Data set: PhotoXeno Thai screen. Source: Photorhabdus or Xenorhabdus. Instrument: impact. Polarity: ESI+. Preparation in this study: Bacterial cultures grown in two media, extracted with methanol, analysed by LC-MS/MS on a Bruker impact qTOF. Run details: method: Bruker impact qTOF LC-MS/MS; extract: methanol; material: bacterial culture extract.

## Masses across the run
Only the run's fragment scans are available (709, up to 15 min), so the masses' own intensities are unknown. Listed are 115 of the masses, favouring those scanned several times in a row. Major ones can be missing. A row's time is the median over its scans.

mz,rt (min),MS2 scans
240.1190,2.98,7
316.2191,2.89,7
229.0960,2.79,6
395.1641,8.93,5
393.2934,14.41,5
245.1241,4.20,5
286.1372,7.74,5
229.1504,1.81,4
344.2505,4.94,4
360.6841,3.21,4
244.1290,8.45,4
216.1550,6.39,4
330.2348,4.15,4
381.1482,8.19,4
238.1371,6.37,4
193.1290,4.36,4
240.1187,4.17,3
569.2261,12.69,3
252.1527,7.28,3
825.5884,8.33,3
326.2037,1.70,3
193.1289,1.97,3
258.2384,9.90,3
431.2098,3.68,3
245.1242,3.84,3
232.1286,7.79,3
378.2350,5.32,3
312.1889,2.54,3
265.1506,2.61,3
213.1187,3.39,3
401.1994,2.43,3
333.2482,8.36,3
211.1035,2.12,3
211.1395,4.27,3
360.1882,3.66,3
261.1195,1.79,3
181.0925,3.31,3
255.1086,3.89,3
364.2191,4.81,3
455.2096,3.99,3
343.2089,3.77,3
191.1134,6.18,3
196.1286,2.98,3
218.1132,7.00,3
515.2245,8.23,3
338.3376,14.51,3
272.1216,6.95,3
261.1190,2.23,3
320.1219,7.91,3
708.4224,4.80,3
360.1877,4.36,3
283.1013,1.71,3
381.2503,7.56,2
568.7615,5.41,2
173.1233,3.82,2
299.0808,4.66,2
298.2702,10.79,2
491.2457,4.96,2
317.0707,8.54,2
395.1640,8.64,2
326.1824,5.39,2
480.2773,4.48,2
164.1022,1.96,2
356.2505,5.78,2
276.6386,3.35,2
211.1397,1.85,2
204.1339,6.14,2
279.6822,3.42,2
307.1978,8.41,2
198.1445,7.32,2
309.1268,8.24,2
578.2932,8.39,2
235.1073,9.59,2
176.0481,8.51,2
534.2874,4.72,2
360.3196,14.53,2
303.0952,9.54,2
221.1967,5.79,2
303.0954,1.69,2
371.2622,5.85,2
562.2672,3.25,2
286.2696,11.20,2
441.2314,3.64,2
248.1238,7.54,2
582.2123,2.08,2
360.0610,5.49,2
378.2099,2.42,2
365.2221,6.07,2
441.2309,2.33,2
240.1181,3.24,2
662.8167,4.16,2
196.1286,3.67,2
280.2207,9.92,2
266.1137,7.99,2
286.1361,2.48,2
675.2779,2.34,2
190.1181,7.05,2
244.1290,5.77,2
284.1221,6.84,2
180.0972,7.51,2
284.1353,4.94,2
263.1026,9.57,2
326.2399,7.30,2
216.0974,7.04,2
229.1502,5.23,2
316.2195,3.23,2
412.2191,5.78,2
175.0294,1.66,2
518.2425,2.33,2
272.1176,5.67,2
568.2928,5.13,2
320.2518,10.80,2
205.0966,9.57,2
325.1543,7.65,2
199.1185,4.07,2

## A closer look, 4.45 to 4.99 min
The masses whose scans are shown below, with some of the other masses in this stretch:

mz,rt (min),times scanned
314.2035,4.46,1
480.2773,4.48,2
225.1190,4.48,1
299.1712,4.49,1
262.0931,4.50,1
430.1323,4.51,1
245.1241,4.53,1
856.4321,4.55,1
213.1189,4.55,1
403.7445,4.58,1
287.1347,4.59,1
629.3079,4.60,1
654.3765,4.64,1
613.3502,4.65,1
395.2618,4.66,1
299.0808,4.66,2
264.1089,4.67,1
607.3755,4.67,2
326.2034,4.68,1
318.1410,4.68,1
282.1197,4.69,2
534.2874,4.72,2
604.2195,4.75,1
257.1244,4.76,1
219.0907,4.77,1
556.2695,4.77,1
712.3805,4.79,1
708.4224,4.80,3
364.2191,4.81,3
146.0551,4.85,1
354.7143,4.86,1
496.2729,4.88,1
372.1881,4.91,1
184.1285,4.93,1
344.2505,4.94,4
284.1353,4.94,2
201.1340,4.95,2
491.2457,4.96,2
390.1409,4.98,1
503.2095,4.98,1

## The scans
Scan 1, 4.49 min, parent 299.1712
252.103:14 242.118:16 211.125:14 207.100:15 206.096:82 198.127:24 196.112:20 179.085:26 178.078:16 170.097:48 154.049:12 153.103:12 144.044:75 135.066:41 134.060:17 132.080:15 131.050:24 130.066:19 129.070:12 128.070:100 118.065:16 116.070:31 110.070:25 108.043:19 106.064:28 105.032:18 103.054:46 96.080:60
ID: Low-mass fragments fit 116.070 C5H10NO2+. Ranked ion formulas (unconfirmed): C18H23N2O2+, score 0.21. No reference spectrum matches.

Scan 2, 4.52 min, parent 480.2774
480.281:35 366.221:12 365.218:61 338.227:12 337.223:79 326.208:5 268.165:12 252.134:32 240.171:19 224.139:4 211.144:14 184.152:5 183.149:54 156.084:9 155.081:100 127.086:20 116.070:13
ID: [M+H]+ of C23H37N5O6; a weak lead is CCC(C)C(NC(=O)C1CCCN1C(=O)CNC(=O)C1CCCN1)C(=O)N1CCCC1C(=O)O or something close to it. Estimated probability 0.56. Class: Polypeptides.
Peak assignments:
  m/z 480.281 precursor
  m/z 365.218 C18H29N4O4+ loss of C5H9NO2
  m/z 224.139 C11H18N3O2+
  m/z 211.144 C11H19N2O2+
  m/z 183.149 C10H19N2O+
  m/z 155.081 C7H11N2O2+
  m/z 127.086 C6H11N2O+
  m/z 116.070 C5H10NO2+

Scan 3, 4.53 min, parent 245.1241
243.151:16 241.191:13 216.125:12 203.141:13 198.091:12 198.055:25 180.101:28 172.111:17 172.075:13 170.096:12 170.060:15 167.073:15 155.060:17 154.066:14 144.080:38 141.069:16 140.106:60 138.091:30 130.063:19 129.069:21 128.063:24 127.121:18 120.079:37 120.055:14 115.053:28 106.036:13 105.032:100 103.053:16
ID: Likely formula C14H16N2O2 ([M+H]+, ion C14H17N2O2+). This scan alone may not settle the call. Estimated probability 0.76.
Peak assignments:
  m/z 198.091 C13H12NO+ loss of CH5NO
  m/z 180.101 C10H14NO2+ loss of C4H3N
  m/z 172.111 C12H14N+ loss of C2H3NO2
  m/z 172.075 C11H10NO+ loss of C3H7NO
  m/z 170.096 C12H12N+ loss of C2H5NO2
  m/z 170.060 C11H8NO+ loss of C3H9NO
  m/z 155.060 C10H7N2+ loss of C4H10O2
  m/z 154.066 C11H8N+ loss of C3H9NO2
  m/z 144.080 C10H10N+ loss of C4H7NO2
  m/z 141.069 C11H9+ loss of C3H8N2O2
  m/z 140.106 C8H14NO+ loss of C6H3NO
  m/z 138.091 C8H12NO+ loss of C6H5NO
  m/z 130.063 C9H8N+ loss of C5H9NO2
  m/z 129.069 C10H9+ loss of C4H8N2O2
  m/z 115.053 C9H7+ loss of C5H10N2O2
  m/z 105.032 C7H5O+ loss of C7H12N2O
  m/z 103.053 C8H7+ loss of C6H10N2O2

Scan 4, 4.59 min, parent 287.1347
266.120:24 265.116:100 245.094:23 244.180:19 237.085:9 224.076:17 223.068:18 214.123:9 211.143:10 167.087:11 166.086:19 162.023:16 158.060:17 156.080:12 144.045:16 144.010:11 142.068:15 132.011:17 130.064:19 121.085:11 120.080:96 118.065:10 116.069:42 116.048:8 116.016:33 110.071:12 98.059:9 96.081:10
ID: Low-mass fragments fit 116.069 C5H10NO2+, 96.081 C6H10N+. No confident formula. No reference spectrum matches.

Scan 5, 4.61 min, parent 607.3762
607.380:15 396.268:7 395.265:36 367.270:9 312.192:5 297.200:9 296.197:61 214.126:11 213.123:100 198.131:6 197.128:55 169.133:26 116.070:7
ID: [M+H]+ of C30H50N6O7; a weak lead is CC(C)C(NC(=O)C1CCCN1)C(=O)NC(C(=O)NC(C(=O)N1CCCC1C(=O)N1CCCC1C(=O)O)C(C)C)C(C)C or something close to it. Estimated probability 0.65. Class: Polypeptides.
Peak assignments:
  m/z 607.380 precursor
  m/z 213.123 C10H17N2O3+
  m/z 197.128 C10H17N2O2+
  m/z 169.133 C9H17N2O+
  m/z 116.070 C5H10NO2+

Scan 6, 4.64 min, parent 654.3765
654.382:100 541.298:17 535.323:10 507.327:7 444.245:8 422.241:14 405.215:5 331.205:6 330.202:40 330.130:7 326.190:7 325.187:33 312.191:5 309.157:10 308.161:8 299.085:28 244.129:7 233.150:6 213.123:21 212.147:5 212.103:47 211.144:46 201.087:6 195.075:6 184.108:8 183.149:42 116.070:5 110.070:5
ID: Low-mass fragments fit 116.070 C5H10NO2+. No confident formula. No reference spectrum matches.

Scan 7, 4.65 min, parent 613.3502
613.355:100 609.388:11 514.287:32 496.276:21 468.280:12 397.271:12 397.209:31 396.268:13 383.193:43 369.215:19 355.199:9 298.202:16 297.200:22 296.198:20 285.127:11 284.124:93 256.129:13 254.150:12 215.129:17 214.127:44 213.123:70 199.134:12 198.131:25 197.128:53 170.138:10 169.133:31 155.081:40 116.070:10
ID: Low-mass fragments fit 116.070 C5H10NO2+. No confident formula. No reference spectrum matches.

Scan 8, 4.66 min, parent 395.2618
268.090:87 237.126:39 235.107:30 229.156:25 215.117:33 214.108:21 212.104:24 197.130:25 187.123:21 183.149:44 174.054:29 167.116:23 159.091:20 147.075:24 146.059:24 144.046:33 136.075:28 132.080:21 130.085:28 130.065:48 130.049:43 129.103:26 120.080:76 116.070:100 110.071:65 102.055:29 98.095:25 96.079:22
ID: Low-mass fragments fit 116.070 C5H10NO2+, 102.055 C4H8NO2+, 98.095 C6H12N+. No confident formula. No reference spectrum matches.

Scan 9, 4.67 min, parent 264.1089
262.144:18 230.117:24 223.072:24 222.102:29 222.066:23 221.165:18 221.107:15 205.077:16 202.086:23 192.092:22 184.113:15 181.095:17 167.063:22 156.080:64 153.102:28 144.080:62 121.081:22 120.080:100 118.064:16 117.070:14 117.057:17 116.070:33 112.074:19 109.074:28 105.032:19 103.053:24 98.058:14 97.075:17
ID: Low-mass fragments fit 116.070 C5H10NO2+. No confident formula. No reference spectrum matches.

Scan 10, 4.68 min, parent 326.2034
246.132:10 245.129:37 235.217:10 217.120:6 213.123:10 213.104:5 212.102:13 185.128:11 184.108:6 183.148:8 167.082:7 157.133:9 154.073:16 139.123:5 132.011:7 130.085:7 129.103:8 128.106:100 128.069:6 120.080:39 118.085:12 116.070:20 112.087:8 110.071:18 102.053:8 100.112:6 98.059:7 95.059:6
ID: Best ion formula, uncertain: C16H28N3O4+. This scan alone may not settle the call. Estimated probability 0.56.
Peak assignments:
  m/z 245.129 C14H17N2O2+
  m/z 235.217 C15H27N2+ loss of CHNO4
  m/z 217.120 C14H17O2+
  m/z 213.123 C10H17N2O3+ loss of C6H11NO
  m/z 212.102 C9H14N3O3+ loss of C7H14O
  m/z 185.128 C9H17N2O2+ loss of C7H11NO2
  m/z 184.108 C8H14N3O2+ loss of C8H14O2
  m/z 183.148 C10H19N2O+ loss of C6H9NO3
  m/z 167.082 C8H11N2O2+ loss of C8H17NO2
  m/z 157.133 C8H17N2O+ loss of C8H11NO3
  m/z 139.123 C8H15N2+ loss of C8H13NO4
  m/z 130.085 C6H12NO2+ loss of C10H16N2O2
  m/z 129.103 C6H13N2O+ loss of C10H15NO3
  m/z 128.106 C7H14NO+ loss of C9H14N2O3
  m/z 128.069 C6H10NO2+ loss of C10H18N2O2
  m/z 118.085 C5H12NO2+
  m/z 116.070 C5H10NO2+
  m/z 112.087 C5H10N3+
  m/z 110.071 C5H8N3+
  m/z 102.053 C4H8NO2+
  m/z 100.112 C6H14N+
  m/z 98.059 C5H8NO+
  m/z 95.059 C5H7N2+

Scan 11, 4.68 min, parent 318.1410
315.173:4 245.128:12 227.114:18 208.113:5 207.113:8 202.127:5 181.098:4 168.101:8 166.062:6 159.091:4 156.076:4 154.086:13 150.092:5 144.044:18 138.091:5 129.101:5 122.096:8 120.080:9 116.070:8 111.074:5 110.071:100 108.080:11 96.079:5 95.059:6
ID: Low-mass fragments fit 116.070 C5H10NO2+. Ranked ion formulas (unconfirmed): C16H20N3O4+, score 0.11. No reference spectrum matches.

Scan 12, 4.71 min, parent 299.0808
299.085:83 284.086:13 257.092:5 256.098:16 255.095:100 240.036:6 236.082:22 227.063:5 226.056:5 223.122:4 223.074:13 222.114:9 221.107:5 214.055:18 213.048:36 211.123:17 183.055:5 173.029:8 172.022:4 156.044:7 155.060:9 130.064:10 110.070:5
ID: Best ion formula, uncertain: C16H15N2O2S+. This scan alone may not settle the call. Estimated probability 0.69.
Peak assignments:
  m/z 299.085 precursor
  m/z 255.095 C15H15N2S+ loss of CO2
  m/z 227.063 C13H11N2S+ loss of C3H4O2
  m/z 223.122 C15H15N2+ loss of CO2S
  m/z 223.074 C15H11O2+ loss of CH4N2S
  m/z 221.107 C15H13N2+ loss of CH2O2S
  m/z 213.048 C12H9N2S+ loss of C4H6O2
  m/z 211.123 C14H15N2+ loss of C2O2S
  m/z 172.022 C10H6NS+ loss of C6H9NO2
  m/z 156.044 C10H6NO+ loss of C6H9NOS
  m/z 155.060 C10H7N2+ loss of C6H8O2S
  m/z 130.064 C9H8N+ loss of C7H7NO2S

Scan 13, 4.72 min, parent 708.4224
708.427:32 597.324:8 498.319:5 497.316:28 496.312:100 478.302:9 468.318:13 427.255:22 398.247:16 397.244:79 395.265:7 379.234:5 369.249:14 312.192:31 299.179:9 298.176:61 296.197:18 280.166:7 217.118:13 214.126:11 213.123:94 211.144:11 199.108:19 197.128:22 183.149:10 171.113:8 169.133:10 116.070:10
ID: Likely CC(C)C(NC(=O)C(NC(=O)C1CCCN1C(=O)C(N)C(C)O)C(C)C)C(=O)NC(C(=O)N1CCCC1C(=O)N1CCCC1C(=O)O)C(C)C or a close isomer (C34H57N7O9, [M+H]+). Estimated probability 0.78. Class: Polypeptides.
Peak assignments:
  m/z 708.427 precursor
  m/z 213.123 C10H17N2O3+
  m/z 211.144 C11H19N2O2+
  m/z 199.108 C9H15N2O3+
  m/z 197.128 C10H17N2O2+
  m/z 183.149 C10H19N2O+
  m/z 171.113 C8H15N2O2+
  m/z 169.133 C9H17N2O+
  m/z 116.070 C5H10NO2+

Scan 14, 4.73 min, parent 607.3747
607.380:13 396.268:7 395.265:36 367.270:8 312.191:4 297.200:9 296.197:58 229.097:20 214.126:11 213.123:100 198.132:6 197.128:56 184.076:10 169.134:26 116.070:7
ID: [M+H]+ of C30H50N6O7; a weak lead is CC(C)C(NC(=O)C1CCCN1)C(=O)NC(C(=O)NC(C(=O)N1CCCC1C(=O)N1CCCC1C(=O)O)C(C)C)C(C)C or something close to it. Estimated probability 0.64. Class: Polypeptides.
Peak assignments:
  m/z 607.380 precursor
  m/z 213.123 C10H17N2O3+
  m/z 197.128 C10H17N2O2+
  m/z 184.076 C12H10NO+
  m/z 169.134 C9H17N2O+
  m/z 116.070 C5H10NO2+

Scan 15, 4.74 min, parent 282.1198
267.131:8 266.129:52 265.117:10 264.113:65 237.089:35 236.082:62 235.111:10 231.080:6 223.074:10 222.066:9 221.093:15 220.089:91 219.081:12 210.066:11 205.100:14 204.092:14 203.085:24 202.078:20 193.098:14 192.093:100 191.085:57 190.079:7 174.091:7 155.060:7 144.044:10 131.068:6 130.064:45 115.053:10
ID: Probably not a sample metabolite as such: calcium adduct ion, CaC13H24NOS+. This scan alone may not settle the call. Estimated probability 0.76.

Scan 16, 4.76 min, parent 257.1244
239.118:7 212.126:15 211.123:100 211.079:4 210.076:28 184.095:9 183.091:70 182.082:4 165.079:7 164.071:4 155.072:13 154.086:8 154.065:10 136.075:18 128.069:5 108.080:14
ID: Ranked ion formulas (unconfirmed): C15H17N2O2+, score 0.50. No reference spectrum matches.

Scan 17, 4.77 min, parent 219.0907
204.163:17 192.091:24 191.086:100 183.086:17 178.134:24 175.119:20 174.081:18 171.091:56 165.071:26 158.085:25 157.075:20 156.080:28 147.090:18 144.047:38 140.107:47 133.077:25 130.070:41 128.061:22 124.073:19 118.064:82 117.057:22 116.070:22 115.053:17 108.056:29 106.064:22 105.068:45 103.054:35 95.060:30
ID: Low-mass fragments fit 116.070 C5H10NO2+. Ranked ion formulas (unconfirmed): C15H11N2+, score 0.40. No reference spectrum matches.

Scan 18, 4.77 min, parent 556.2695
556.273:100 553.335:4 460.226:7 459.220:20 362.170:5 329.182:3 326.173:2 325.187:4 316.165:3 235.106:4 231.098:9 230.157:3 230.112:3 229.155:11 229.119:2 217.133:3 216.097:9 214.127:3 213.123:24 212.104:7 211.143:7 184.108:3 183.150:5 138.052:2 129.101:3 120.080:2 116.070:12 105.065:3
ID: Likely formula C26H39N5O7 ([M+Na]+, ion C26H39N5NaO7+). This scan alone may not settle the call. Estimated probability 0.72.
Peak assignments:
  m/z 556.273 precursor
  m/z 217.133 C13H17N2O+
  m/z 183.150 C10H19N2O+
  m/z 129.101 C6H13N2O+
  m/z 116.070 C5H10NO2+

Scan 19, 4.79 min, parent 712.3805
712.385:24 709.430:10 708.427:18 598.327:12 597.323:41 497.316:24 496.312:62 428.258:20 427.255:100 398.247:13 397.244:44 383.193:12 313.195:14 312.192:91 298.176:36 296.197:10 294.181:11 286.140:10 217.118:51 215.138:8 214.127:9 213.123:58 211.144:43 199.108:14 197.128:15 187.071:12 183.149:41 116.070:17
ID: Likely formula C32H53N7O11 ([M+H]+, ion C32H54N7O11+). Estimated probability 0.81.
Peak assignments:
  m/z 712.385 precursor
  m/z 215.138 C10H19N2O3+
  m/z 213.123 C10H17N2O3+
  m/z 211.144 C11H19N2O2+
  m/z 199.108 C9H15N2O3+
  m/z 197.128 C10H17N2O2+
  m/z 183.149 C10H19N2O+
  m/z 116.070 C5H10NO2+

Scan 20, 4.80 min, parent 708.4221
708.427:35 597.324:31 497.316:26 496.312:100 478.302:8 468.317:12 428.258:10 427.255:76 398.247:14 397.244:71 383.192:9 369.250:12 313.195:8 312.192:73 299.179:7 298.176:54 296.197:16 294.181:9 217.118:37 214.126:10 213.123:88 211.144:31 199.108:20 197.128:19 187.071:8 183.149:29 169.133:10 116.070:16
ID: Likely CC(C)C(NC(=O)C(NC(=O)C1CCCN1C(=O)C(N)C(C)O)C(C)C)C(=O)NC(C(=O)N1CCCC1C(=O)N1CCCC1C(=O)O)C(C)C or a close isomer (C34H57N7O9, [M+H]+). Estimated probability 0.71. Class: Polypeptides.
Peak assignments:
  m/z 708.427 precursor
  m/z 213.123 C10H17N2O3+
  m/z 211.144 C11H19N2O2+
  m/z 199.108 C9H15N2O3+
  m/z 197.128 C10H17N2O2+
  m/z 183.149 C10H19N2O+
  m/z 169.133 C9H17N2O+
  m/z 116.070 C5H10NO2+

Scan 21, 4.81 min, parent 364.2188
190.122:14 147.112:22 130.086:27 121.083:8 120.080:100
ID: Likely formula C19H29N3O4 ([M+H]+, ion C19H30N3O4+). Estimated probability 0.91.
Structure candidates for C19H29N3O4 [M+H]+, most likely first:
  CCCC(=O)NC(Cc1ccccc1)C(=O)NC(CCCCN)C(=O)O (in silico), p=11%
  none of these, p=89%
Peak assignments:
  m/z 190.122 C12H16NO+ loss of C7H14N2O3
  m/z 147.112 C6H15N2O2+
  m/z 130.086 C6H12NO2+

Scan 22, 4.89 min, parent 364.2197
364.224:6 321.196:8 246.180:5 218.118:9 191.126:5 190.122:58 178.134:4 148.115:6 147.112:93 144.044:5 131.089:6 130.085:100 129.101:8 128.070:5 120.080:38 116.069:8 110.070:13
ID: Likely formula C19H29N3O4 ([M+H]+, ion C19H30N3O4+). Estimated probability 0.89.
Structure candidates for C19H29N3O4 [M+H]+, most likely first:
  CCCC(=O)NC(Cc1ccccc1)C(=O)NC(CCCCN)C(=O)O (in silico), p=11%
  none of these, p=89%
Peak assignments:
  m/z 364.224 precursor
  m/z 246.180 C11H24N3O3+ loss of C8H6O
  m/z 218.118 C13H16NO2+ loss of C6H14N2O2
  m/z 190.122 C12H16NO+ loss of C7H14N2O3
  m/z 178.134 C10H16N3+ loss of C9H14O4
  m/z 147.112 C6H15N2O2+
  m/z 144.044 C9H6NO+
  m/z 130.085 C6H12NO2+
  m/z 129.101 C6H13N2O+
  m/z 128.070 C6H10NO2+
  m/z 116.069 C5H10NO2+
  m/z 110.070 C5H8N3+

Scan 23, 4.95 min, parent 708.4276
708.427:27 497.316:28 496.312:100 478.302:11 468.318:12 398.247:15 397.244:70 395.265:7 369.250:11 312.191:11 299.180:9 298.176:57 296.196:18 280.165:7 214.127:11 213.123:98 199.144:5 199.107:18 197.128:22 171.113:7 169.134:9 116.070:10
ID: Likely CC(C)C(NC(=O)C(NC(=O)C1CCCN1C(=O)C(N)C(C)O)C(C)C)C(=O)NC(C(=O)N1CCCC1C(=O)N1CCCC1C(=O)O)C(C)C or a close isomer (C34H57N7O9, [M+H]+). Estimated probability 0.79. Class: Polypeptides.
Peak assignments:
  m/z 708.427 precursor
  m/z 213.123 C10H17N2O3+
  m/z 199.144 C10H19N2O2+
  m/z 199.107 C9H15N2O3+
  m/z 197.128 C10H17N2O2+
  m/z 171.113 C8H15N2O2+
  m/z 169.134 C9H17N2O+
  m/z 116.070 C5H10NO2+

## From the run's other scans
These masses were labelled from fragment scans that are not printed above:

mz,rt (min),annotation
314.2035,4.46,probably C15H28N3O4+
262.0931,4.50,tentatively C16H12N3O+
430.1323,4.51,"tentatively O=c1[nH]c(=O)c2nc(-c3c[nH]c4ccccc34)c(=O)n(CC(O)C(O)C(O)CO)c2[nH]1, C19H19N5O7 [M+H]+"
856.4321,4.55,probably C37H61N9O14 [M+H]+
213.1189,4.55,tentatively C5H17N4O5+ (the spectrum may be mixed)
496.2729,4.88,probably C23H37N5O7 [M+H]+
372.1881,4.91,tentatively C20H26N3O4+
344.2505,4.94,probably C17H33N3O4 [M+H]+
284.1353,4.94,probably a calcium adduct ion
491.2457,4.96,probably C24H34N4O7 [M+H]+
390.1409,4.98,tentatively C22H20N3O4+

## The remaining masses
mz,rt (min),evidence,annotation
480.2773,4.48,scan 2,"tentatively CCC(C)C(NC(=O)C1CCCN1C(=O)CNC(=O)C1CCCN1)C(=O)N1CCCC1C(=O)O or an isomer, C23H37N5O6 [M+H]+"
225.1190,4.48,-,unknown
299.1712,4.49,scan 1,unknown
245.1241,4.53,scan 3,probably C14H16N2O2 [M+H]+
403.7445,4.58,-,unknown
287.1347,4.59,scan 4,unknown
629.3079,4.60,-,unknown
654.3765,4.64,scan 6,unknown
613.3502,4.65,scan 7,unknown
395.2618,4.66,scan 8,unknown
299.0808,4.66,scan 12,tentatively C16H15N2O2S+
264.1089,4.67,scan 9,unknown
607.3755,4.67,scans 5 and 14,"tentatively CC(C)C(NC(=O)C1CCCN1)C(=O)NC(C(=O)NC(C(=O)N1CCCC1C(=O)N1CCCC1C(=O)O)C(C)C)C(C)C or an isomer, C30H50N6O7 [M+H]+"
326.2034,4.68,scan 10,tentatively C16H28N3O4+
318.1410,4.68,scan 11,unknown
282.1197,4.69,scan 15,probably a calcium adduct ion
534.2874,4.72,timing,probably [M+H]+ of the molecule that gives 556.2695 (C26H39N5O7)
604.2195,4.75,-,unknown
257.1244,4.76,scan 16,unknown
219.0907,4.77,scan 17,unknown
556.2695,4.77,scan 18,probably C26H39N5O7 [M+Na]+
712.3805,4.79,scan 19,probably C32H53N7O11 [M+H]+
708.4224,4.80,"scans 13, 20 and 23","likely CC(C)C(NC(=O)C(NC(=O)C1CCCN1C(=O)C(N)C(C)O)C(C)C)C(=O)NC(C(=O)N1CCCC1C(=O)N1CCCC1C(=O)O)C(C)C or an isomer, C34H57N7O9 [M+H]+"
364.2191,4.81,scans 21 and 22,probably C19H29N3O4 [M+H]+
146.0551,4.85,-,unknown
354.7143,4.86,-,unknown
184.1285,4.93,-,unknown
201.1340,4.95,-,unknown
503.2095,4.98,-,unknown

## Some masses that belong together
- At 4.77 min, 2 masses probably come from one molecule, C26H39N5O7: 556.2695 [M+Na]+ and 534.2874 [M+H]+.